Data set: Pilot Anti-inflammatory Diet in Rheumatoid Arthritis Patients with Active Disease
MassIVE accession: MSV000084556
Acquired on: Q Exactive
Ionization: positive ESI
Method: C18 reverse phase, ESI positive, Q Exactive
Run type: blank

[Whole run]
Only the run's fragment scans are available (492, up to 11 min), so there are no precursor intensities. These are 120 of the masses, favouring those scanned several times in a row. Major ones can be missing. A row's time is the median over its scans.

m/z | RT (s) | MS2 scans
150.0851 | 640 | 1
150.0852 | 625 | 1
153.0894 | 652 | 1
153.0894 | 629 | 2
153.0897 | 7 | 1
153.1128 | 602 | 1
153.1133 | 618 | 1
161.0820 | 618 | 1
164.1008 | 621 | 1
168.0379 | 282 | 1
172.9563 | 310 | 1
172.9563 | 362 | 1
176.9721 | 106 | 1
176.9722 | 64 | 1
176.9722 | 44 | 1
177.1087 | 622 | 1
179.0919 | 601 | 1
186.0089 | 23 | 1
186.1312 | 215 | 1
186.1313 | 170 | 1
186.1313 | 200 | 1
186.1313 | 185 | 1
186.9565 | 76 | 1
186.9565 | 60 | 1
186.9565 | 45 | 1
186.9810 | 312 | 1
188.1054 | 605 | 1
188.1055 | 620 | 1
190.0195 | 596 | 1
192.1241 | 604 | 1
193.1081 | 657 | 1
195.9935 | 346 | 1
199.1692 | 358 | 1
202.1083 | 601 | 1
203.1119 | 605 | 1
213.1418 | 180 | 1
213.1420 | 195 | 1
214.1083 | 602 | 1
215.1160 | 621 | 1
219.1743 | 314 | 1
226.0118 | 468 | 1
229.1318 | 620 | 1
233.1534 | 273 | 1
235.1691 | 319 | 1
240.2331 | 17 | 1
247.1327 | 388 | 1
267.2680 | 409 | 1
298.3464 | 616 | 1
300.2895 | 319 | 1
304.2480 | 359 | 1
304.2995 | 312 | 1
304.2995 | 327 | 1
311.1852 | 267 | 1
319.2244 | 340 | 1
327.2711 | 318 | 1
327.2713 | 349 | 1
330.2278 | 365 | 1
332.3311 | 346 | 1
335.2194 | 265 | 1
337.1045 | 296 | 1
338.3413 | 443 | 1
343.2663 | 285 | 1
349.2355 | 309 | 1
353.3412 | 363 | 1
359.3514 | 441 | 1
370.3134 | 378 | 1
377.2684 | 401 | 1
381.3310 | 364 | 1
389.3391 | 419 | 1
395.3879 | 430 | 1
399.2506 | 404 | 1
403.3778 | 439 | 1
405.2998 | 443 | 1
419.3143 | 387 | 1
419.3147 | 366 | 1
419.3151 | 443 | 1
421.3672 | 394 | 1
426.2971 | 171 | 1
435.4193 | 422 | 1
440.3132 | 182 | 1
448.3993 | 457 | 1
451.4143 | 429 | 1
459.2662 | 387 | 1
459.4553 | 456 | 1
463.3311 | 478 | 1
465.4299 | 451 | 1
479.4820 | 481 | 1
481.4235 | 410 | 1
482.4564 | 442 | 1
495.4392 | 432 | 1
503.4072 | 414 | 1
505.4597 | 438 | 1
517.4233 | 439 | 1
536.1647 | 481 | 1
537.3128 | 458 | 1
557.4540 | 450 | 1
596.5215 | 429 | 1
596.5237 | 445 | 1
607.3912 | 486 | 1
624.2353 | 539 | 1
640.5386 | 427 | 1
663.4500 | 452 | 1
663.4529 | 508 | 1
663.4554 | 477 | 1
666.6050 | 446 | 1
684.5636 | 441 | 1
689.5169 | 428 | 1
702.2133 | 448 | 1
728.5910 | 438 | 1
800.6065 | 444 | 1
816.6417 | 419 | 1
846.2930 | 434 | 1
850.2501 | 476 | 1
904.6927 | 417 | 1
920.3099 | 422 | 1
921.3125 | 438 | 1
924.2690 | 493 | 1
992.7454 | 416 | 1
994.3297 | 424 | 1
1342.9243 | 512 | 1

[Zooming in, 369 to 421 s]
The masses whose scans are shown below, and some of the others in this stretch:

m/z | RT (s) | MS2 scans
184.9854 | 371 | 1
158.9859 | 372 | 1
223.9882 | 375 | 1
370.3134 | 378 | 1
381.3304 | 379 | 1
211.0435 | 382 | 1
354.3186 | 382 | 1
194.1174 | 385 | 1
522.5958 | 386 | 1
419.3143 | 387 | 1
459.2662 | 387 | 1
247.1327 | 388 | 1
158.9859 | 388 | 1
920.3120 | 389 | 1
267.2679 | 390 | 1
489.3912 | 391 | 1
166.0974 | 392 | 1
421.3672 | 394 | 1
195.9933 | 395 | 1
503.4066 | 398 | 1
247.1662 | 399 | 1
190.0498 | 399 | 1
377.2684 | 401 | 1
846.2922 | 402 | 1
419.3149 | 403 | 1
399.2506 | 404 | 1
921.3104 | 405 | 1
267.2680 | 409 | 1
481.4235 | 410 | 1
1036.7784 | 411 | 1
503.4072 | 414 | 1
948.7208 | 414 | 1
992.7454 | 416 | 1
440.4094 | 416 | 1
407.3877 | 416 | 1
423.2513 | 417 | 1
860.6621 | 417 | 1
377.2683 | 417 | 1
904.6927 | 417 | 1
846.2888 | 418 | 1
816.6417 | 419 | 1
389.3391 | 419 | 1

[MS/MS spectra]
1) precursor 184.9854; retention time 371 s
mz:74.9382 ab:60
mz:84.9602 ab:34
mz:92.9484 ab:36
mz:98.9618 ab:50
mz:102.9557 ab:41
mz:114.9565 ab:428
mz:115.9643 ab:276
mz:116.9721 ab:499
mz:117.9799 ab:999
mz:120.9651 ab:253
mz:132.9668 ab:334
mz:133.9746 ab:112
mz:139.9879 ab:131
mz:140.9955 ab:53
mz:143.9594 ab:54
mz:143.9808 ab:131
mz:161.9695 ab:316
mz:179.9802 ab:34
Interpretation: Reads as inorganic or metal-containing ion.

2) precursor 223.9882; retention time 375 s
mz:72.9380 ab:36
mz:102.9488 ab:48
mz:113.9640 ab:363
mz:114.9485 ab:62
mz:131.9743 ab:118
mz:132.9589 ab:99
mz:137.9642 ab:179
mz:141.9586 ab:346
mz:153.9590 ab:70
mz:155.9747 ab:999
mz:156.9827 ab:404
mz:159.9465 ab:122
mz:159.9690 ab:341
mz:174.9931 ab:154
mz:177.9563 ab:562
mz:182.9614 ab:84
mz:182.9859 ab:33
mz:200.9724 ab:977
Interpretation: Reads as inorganic or metal-containing ion.

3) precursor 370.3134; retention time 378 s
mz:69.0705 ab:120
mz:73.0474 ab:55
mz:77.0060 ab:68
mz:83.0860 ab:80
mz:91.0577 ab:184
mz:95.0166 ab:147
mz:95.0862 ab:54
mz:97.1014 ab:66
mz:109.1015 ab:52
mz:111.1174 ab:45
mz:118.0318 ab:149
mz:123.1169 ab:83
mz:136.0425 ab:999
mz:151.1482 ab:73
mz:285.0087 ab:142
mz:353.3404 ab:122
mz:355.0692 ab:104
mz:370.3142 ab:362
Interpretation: Small ions: 151.1482 C11H19+, 123.1169 C9H15+, 109.1015 C8H13+, 97.1014 C7H13+, 95.0862 C7H11+, 83.0860 C6H11+, 69.0705 C5H9+.

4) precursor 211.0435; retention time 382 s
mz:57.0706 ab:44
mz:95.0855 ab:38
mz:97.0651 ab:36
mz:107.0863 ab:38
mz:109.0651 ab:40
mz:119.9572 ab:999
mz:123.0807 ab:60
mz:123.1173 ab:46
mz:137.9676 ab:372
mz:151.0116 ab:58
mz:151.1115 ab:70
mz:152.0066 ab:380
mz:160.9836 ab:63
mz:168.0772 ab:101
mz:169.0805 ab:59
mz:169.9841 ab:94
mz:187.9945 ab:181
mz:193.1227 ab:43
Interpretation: Small ions: 123.0807 C8H11O+.

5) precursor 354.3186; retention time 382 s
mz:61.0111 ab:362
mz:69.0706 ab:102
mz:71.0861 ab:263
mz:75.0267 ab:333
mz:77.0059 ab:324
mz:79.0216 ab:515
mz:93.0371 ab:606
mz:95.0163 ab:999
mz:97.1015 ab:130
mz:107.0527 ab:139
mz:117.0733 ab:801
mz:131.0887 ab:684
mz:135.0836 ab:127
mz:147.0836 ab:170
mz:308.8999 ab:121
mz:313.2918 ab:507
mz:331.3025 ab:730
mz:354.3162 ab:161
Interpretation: Small ions: 97.1015 C7H13+, 71.0861 C5H11+, 69.0706 C5H9+.

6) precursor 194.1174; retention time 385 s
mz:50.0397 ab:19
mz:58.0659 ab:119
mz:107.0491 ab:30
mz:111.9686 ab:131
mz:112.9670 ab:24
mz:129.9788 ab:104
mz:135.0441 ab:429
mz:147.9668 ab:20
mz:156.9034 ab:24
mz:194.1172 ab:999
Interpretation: The ion is C11H16NO2+. A better scan would help confirm this.
Chance of each structure for C11H16NO2 [M]+: (4-carboxyphenyl)methyl-trimethylazanium, C[N+](C)(C)Cc1ccc(C(=O)O)cc1: 47%; something else: 53%
Peak formulas, by exact mass: 194.1172: precursor; 135.0441: C8H7O2+ loss of C3H9N; 107.0491: C7H7O+ loss of C4H9NO; 58.0659: C3H8N+ loss of C8H8O2

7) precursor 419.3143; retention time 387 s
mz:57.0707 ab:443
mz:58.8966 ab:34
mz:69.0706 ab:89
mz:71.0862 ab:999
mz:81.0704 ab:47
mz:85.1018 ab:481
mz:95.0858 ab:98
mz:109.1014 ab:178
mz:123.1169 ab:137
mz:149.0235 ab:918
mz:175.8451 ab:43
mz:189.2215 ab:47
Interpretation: C26H43O4+; most likely C26H42O4 as [M+H]+. No structure assigned. Class: Benzene and substituted derivatives.
Peak formulas, by exact mass: 149.0235: C8H5O3+; 123.1169: C9H15+; 109.1014: C8H13+; 95.0858: C7H11+; 85.1018: C6H13+; 81.0704: C6H9+; 71.0862: C5H11+; 69.0706: C5H9+; 57.0707: C4H9+

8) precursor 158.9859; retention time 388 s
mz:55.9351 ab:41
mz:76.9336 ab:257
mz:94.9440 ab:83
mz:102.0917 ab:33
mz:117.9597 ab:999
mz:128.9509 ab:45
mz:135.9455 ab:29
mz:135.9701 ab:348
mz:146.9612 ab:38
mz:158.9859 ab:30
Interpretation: Reads as inorganic or metal-containing ion.

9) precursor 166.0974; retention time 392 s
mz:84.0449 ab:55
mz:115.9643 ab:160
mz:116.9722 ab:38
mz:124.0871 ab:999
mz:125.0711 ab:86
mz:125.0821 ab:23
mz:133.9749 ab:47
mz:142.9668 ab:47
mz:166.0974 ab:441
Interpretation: C8H12N3O+; most likely C8H11N3O as [M+H]+. No structure assigned. Class: Organonitrogen compounds.
Chance of each structure for C8H11N3O [M+H]+: N-(4,6-dimethylpyrimidin-2-yl)acetamide, CC(=O)Nc1nc(C)cc(C)n1: 5%; N-(2,5-dimethylpyrimidin-4-yl)acetamide, CC(=O)Nc1nc(C)ncc1C (in silico): 5%; something else: 90%
Peak formulas, by exact mass: 166.0974: precursor; 125.0711: C6H9N2O+ loss of C2H3N; 124.0871: C6H10N3+ loss of C2H2O; 84.0449: C4H6NO+ loss of C4H6N2

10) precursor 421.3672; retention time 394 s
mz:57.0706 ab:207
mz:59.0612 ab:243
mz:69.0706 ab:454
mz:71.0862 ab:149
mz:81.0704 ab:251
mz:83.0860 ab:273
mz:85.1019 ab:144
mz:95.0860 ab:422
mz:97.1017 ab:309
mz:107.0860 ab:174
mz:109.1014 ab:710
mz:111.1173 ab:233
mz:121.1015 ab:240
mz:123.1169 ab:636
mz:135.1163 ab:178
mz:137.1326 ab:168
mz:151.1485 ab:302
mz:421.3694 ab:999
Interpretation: C27H49O3+; most likely C27H48O3 as [M+H]+. No structure assigned.
Peak formulas, by exact mass: 421.3694: precursor; 151.1485: C11H19+; 137.1326: C10H17+; 135.1163: C10H15+; 123.1169: C9H15+; 121.1015: C9H13+; 111.1173: C8H15+; 109.1014: C8H13+; 107.0860: C8H11+; 97.1017: C7H13+; 95.0860: C7H11+; 85.1019: C6H13+; 83.0860: C6H11+; 81.0704: C6H9+; 71.0862: C5H11+; 69.0706: C5H9+; 57.0706: C4H9+

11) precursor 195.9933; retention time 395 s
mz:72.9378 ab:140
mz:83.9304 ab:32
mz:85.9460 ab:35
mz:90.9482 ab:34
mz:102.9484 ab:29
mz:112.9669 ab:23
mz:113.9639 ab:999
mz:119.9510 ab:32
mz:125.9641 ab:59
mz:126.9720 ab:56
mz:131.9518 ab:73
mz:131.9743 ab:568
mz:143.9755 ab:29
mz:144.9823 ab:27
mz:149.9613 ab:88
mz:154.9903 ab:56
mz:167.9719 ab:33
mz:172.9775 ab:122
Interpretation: Reads as inorganic or metal-containing ion.

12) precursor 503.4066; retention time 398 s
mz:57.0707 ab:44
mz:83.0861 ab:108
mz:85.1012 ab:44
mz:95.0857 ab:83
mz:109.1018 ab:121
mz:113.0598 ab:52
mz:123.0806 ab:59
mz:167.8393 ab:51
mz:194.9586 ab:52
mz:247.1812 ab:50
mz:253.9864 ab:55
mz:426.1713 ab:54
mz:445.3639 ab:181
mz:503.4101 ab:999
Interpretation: Small ions: 123.0806 C8H11O+, 113.0598 C6H9O2+, 109.1018 C8H13+, 95.0857 C7H11+, 85.1012 C6H13+, 83.0861 C6H11+.

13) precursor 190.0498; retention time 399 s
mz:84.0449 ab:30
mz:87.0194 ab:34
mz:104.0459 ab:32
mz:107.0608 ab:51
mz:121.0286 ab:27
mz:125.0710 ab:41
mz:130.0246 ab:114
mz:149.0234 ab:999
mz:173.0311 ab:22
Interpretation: Best ion formula, uncertain: C10H8NO3+. The call may need more than this one scan.
Peak formulas, by exact mass: 149.0234: C8H5O3+ loss of C2H3N

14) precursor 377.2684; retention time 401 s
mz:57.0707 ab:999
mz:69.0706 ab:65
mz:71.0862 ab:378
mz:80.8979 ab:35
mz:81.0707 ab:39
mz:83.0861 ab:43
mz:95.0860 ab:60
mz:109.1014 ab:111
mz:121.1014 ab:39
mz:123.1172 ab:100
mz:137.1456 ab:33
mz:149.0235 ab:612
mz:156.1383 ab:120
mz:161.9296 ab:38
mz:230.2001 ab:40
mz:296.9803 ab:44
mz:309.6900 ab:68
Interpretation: C23H37O4+; most likely C23H36O4 as [M+H]+. No structure assigned. Class: Benzene and substituted derivatives.
Chance of each structure for C23H36O4 [M+H]+: CC(C)CCCCCOC(=O)c1ccccc1C(=O)OCCCCC(C)C (in silico): 12%; something else: 88%
Peak formulas, by exact mass: 149.0235: C8H5O3+; 123.1172: C9H15+; 109.1014: C8H13+; 95.0860: C7H11+; 83.0861: C6H11+; 71.0862: C5H11+; 69.0706: C5H9+; 57.0707: C4H9+

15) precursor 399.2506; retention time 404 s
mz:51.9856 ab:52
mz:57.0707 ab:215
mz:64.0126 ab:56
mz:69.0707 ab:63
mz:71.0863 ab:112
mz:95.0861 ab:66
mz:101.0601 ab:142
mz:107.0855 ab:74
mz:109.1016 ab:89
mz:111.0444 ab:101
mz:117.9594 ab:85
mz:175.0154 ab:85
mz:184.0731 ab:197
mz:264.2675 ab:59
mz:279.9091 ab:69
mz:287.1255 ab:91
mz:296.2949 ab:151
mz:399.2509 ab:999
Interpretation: Appears at about the same time as scan 14, and the two masses fit one molecule, C23H36O4, as [M+H]+ there and [M+Na]+ here. Going by this scan only: Small ions: 111.0444 C6H7O2+, 109.1016 C8H13+, 107.0855 C8H11+, 101.0601 C5H9O2+, 95.0861 C7H11+, 71.0863 C5H11+.

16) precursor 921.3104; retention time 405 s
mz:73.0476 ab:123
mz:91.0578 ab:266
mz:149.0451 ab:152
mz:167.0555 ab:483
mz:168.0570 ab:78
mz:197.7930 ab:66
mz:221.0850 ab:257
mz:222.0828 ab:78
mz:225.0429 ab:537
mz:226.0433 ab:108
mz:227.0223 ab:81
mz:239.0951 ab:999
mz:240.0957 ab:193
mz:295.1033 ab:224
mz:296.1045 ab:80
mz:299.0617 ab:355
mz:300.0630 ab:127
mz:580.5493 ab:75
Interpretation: Reads as siloxane background ion.

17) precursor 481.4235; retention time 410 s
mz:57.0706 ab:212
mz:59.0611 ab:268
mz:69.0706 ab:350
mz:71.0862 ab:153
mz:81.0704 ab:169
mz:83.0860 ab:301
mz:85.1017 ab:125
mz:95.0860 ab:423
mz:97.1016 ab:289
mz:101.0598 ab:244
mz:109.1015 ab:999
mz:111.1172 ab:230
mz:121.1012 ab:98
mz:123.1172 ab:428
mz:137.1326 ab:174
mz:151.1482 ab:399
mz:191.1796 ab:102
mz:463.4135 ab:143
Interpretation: The ion is C30H57O4+.
Peak formulas, by exact mass: 463.4135: C30H55O3+ loss of H2O; 191.1796: C14H23+; 151.1482: C11H19+; 137.1326: C10H17+; 123.1172: C9H15+; 121.1012: C9H13+; 111.1172: C8H15+; 109.1015: C8H13+; 101.0598: C5H9O2+; 97.1016: C7H13+; 95.0860: C7H11+; 85.1017: C6H13+; 83.0860: C6H11+; 81.0704: C6H9+; 71.0862: C5H11+; 69.0706: C5H9+; 57.0706: C4H9+

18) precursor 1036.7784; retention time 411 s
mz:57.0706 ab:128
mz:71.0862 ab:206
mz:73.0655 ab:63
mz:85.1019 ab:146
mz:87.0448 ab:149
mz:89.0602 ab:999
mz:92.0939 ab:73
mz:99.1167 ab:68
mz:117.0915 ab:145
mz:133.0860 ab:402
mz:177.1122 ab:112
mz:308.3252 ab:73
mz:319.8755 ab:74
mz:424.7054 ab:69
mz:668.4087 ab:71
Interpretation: Small ions: 133.0860 C6H13O3+, 117.0915 C6H13O2+, 99.1167 C7H15+, 89.0602 C4H9O2+, 87.0448 C4H7O2+, 85.1019 C6H13+, 73.0655 C4H9O+, 71.0862 C5H11+, 57.0706 C4H9+. Possible markers: 133.0860 (polyethylene glycol unit), 89.0602 (polyethylene glycol unit).

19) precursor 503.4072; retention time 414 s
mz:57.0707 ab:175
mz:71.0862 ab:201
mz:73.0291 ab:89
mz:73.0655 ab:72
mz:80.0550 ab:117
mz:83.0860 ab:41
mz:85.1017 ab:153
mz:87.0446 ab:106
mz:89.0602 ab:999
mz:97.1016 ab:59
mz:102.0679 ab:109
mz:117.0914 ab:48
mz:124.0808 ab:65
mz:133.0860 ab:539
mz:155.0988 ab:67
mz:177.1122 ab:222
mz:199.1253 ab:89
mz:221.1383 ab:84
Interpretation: The ion is C30H56NaO4+. This ion alone may not settle the call.
Peak formulas, by exact mass: 117.0914: C6H13O2+; 97.1016: C7H13+; 87.0446: C4H7O2+; 85.1017: C6H13+; 83.0860: C6H11+; 73.0655: C4H9O+; 73.0291: C3H5O2+; 71.0862: C5H11+; 57.0707: C4H9+

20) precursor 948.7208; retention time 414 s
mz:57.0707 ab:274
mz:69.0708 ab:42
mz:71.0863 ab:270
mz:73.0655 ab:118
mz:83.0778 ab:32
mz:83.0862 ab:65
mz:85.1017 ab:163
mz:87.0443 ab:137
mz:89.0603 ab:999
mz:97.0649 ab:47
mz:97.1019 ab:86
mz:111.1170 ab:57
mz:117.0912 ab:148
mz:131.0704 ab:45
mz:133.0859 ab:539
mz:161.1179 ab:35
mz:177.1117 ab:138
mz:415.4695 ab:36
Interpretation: C48H102NO16+; most likely C48H98O16 as [M+NH4]+. No structure assigned.
Chance of each structure for C48H98O16 [M+NH4]+: CCCCCCCCCCCCCCCCCCOCCOCCOCCOCCOCCOCCOCCOCCOCCOCCOCCOCCOCCOCCOCCO: 48%; something else: 52%
Peak formulas, by exact mass: 177.1117: C8H17O4+; 133.0859: C6H13O3+; 131.0704: C6H11O3+; 117.0912: C6H13O2+; 111.1170: C8H15+; 97.1019: C7H13+; 97.0649: C6H9O+; 89.0603: C4H9O2+; 87.0443: C4H7O2+; 85.1017: C6H13+; 83.0862: C6H11+; 73.0655: C4H9O+; 71.0863: C5H11+; 69.0708: C5H9+; 57.0707: C4H9+

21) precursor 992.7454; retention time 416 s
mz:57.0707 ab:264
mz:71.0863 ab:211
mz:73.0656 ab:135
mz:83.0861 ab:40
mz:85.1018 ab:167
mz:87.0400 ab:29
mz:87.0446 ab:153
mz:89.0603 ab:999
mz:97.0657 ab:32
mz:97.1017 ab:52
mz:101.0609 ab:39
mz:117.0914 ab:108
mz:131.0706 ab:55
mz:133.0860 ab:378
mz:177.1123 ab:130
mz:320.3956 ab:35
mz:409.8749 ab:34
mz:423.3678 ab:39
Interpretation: [M+NH4]+ of C50H102O17; a weak lead is CCCCCCCCCCCCCCCCCCOCCOCCOCCOCCOCCOCCOCCOCCOCCOCCOCCOCCOCCOCCOCCOCCO or something close to it.
Chance of each structure for C50H102O17 [M+NH4]+: CCCCCCCCCCCCCCCCCCOCCOCCOCCOCCOCCOCCOCCOCCOCCOCCOCCOCCOCCOCCOCCOCCO: 40%; CC(C)CCCCCCCCCCCCCCCOCCOCCOCCOCCOCCOCCOCCOCCOCCOCCOCCOCCOCCOCCOCCOCCO: 7%; something else: 53%
Peak formulas, by exact mass: 177.1123: C8H17O4+; 133.0860: C6H13O3+; 131.0706: C6H11O3+; 117.0914: C6H13O2+; 97.1017: C7H13+; 89.0603: C4H9O2+; 87.0446: C4H7O2+; 85.1018: C6H13+; 83.0861: C6H11+; 73.0656: C4H9O+; 71.0863: C5H11+; 57.0707: C4H9+

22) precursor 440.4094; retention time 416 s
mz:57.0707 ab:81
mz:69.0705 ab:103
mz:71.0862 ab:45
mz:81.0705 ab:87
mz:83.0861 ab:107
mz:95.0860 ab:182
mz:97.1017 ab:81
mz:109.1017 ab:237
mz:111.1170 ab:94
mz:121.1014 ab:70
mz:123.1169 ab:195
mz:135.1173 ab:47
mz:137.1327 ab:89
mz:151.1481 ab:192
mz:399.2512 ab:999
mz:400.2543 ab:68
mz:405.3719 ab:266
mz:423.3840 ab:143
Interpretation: C27H54NO3+; most likely C27H50O3 as [M+NH4]+. No structure assigned.
Peak formulas, by exact mass: 423.3840: C27H51O3+ loss of NH3; 405.3719: C27H49O2+ loss of H2O + NH3; 151.1481: C11H19+; 137.1327: C10H17+; 135.1173: C10H15+; 123.1169: C9H15+; 121.1014: C9H13+; 111.1170: C8H15+; 109.1017: C8H13+; 97.1017: C7H13+; 95.0860: C7H11+; 83.0861: C6H11+; 81.0705: C6H9+; 71.0862: C5H11+; 69.0705: C5H9+; 57.0707: C4H9+

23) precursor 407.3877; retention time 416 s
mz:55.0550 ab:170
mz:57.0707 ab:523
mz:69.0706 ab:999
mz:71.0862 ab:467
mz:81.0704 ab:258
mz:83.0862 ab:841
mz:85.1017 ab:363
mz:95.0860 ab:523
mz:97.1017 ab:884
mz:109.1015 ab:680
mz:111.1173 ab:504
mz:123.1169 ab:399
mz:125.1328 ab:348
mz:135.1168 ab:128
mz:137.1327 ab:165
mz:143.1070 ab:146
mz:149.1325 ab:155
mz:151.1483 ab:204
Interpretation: The ion is C27H51O2+.
Peak formulas, by exact mass: 151.1483: C11H19+; 149.1325: C11H17+; 143.1070: C8H15O2+; 137.1327: C10H17+; 135.1168: C10H15+; 125.1328: C9H17+; 123.1169: C9H15+; 111.1173: C8H15+; 109.1015: C8H13+; 97.1017: C7H13+; 95.0860: C7H11+; 85.1017: C6H13+; 83.0862: C6H11+; 81.0704: C6H9+; 71.0862: C5H11+; 69.0706: C5H9+; 57.0707: C4H9+; 55.0550: C4H7+

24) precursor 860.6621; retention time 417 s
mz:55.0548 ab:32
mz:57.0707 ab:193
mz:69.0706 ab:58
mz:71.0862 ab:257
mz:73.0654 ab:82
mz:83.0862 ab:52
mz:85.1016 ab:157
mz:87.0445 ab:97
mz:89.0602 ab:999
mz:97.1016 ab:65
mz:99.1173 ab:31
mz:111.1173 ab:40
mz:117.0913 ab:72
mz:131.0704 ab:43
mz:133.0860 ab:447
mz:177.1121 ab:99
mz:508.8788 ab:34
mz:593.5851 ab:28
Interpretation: C44H94NO14+; most likely C44H90O14 as [M+NH4]+. No structure assigned.
Peak formulas, by exact mass: 177.1121: C8H17O4+; 133.0860: C6H13O3+; 131.0704: C6H11O3+; 117.0913: C6H13O2+; 97.1016: C7H13+; 89.0602: C4H9O2+; 87.0445: C4H7O2+; 85.1016: C6H13+; 83.0862: C6H11+; 73.0654: C4H9O+; 71.0862: C5H11+; 69.0706: C5H9+; 57.0707: C4H9+

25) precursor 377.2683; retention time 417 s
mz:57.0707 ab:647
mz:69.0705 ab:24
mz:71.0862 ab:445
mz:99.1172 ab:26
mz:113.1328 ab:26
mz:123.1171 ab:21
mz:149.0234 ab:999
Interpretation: C23H37O4+; most likely C23H36O4 as [M+H]+. No structure assigned. Class: Benzene and substituted derivatives.
Chance of each structure for C23H36O4 [M+H]+: CC(C)CCCCCOC(=O)c1ccccc1C(=O)OCCCCC(C)C (in silico): 12%; something else: 88%
Peak formulas, by exact mass: 149.0234: C8H5O3+; 71.0862: C5H11+; 57.0707: C4H9+

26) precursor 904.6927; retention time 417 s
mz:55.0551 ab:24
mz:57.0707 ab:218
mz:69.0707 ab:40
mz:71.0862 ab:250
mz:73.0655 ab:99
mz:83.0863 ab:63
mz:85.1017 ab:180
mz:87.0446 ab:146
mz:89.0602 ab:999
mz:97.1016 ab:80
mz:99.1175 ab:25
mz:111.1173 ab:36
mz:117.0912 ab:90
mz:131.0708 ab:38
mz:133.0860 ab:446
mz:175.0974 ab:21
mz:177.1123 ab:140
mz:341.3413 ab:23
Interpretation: C46H98NO15+; most likely C46H94O15 as [M+NH4]+. No structure assigned. Class: Organooxygen compounds.
Chance of each structure for C46H94O15 [M+NH4]+: CCCCCCCCCCCCCCCCCCOCCOCCOCCOCCOCCOCCOCCOCCOCCOCCOCCOCCOCCOCCO: 49%; something else: 51%
Peak formulas, by exact mass: 177.1123: C8H17O4+; 133.0860: C6H13O3+; 117.0912: C6H13O2+; 97.1016: C7H13+; 89.0602: C4H9O2+; 87.0446: C4H7O2+; 85.1017: C6H13+; 83.0863: C6H11+; 73.0655: C4H9O+; 71.0862: C5H11+; 57.0707: C4H9+

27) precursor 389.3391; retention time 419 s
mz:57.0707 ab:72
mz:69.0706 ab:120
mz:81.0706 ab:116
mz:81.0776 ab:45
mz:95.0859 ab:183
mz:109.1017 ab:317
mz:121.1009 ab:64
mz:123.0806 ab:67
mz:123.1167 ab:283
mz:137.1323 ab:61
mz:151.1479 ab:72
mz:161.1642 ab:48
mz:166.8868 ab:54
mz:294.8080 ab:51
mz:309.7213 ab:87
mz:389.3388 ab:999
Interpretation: Small ions: 151.1479 C11H19+, 137.1323 C10H17+, 123.1167 C9H15+, 123.0806 C8H11O+, 121.1009 C9H13+, 109.1017 C8H13+, 95.0859 C7H11+, 81.0706 C6H9+, 69.0706 C5H9+.

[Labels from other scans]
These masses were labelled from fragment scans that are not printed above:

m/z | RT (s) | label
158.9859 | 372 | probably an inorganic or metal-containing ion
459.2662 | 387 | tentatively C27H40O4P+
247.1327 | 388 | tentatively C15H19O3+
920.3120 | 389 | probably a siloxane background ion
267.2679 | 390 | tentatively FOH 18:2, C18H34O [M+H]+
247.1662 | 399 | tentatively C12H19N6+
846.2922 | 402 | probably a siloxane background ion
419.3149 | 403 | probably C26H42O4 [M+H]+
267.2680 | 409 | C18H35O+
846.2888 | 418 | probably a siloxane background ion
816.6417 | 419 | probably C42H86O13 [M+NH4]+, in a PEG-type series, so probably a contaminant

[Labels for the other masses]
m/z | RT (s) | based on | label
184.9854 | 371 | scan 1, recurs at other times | probably an inorganic or metal-containing ion (perhaps background, or a peak's tail)
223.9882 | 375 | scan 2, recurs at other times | probably an inorganic or metal-containing ion (perhaps background, or a peak's tail)
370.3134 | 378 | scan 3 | unassigned
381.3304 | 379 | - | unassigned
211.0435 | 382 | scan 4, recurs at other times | unassigned (perhaps background, or a peak's tail)
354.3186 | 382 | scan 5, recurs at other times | unassigned (perhaps background, or a peak's tail)
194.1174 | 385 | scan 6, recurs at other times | probably C11H16NO2+ (perhaps background, or a peak's tail)
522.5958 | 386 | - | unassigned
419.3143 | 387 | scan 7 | probably C26H42O4 [M+H]+
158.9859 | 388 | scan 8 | probably an inorganic or metal-containing ion
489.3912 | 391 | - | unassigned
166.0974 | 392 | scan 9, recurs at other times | probably C8H11N3O [M+H]+ (perhaps background, or a peak's tail)
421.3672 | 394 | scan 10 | probably C27H48O3 [M+H]+
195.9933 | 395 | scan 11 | probably an inorganic or metal-containing ion
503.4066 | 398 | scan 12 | unassigned
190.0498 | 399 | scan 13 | tentatively C10H8NO3+
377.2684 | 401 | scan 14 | probably C23H36O4 [M+H]+
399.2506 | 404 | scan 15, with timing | probably [M+Na]+ of the molecule that gives 377.2684 (C23H36O4)
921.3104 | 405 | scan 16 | probably a siloxane background ion
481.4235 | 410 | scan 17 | C30H57O4+
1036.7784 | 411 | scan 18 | unassigned
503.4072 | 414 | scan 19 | probably C30H56NaO4+
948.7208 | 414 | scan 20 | probably C48H98O16 [M+NH4]+, in a PEG-type series, so probably a contaminant
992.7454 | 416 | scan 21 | tentatively CCCCCCCCCCCCCCCCCCOCCOCCOCCOCCOCCOCCOCCOCCOCCOCCOCCOCCOCCOCCOCCOCCO or an isomer, C50H102O17 [M+NH4]+, usually a lab contaminant
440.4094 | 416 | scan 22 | probably C27H50O3 [M+NH4]+
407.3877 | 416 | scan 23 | C27H51O2+
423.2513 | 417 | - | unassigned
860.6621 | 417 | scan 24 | probably C44H90O14 [M+NH4]+
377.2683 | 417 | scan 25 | probably C23H36O4 [M+H]+
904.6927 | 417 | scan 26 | probably C46H94O15 [M+NH4]+, in a PEG-type series, so probably a contaminant
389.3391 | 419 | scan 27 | unassigned

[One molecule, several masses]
- At 401 s, 2 masses probably come from one molecule, C23H36O4: 377.2684 [M+H]+ and 399.2506 [M+Na]+.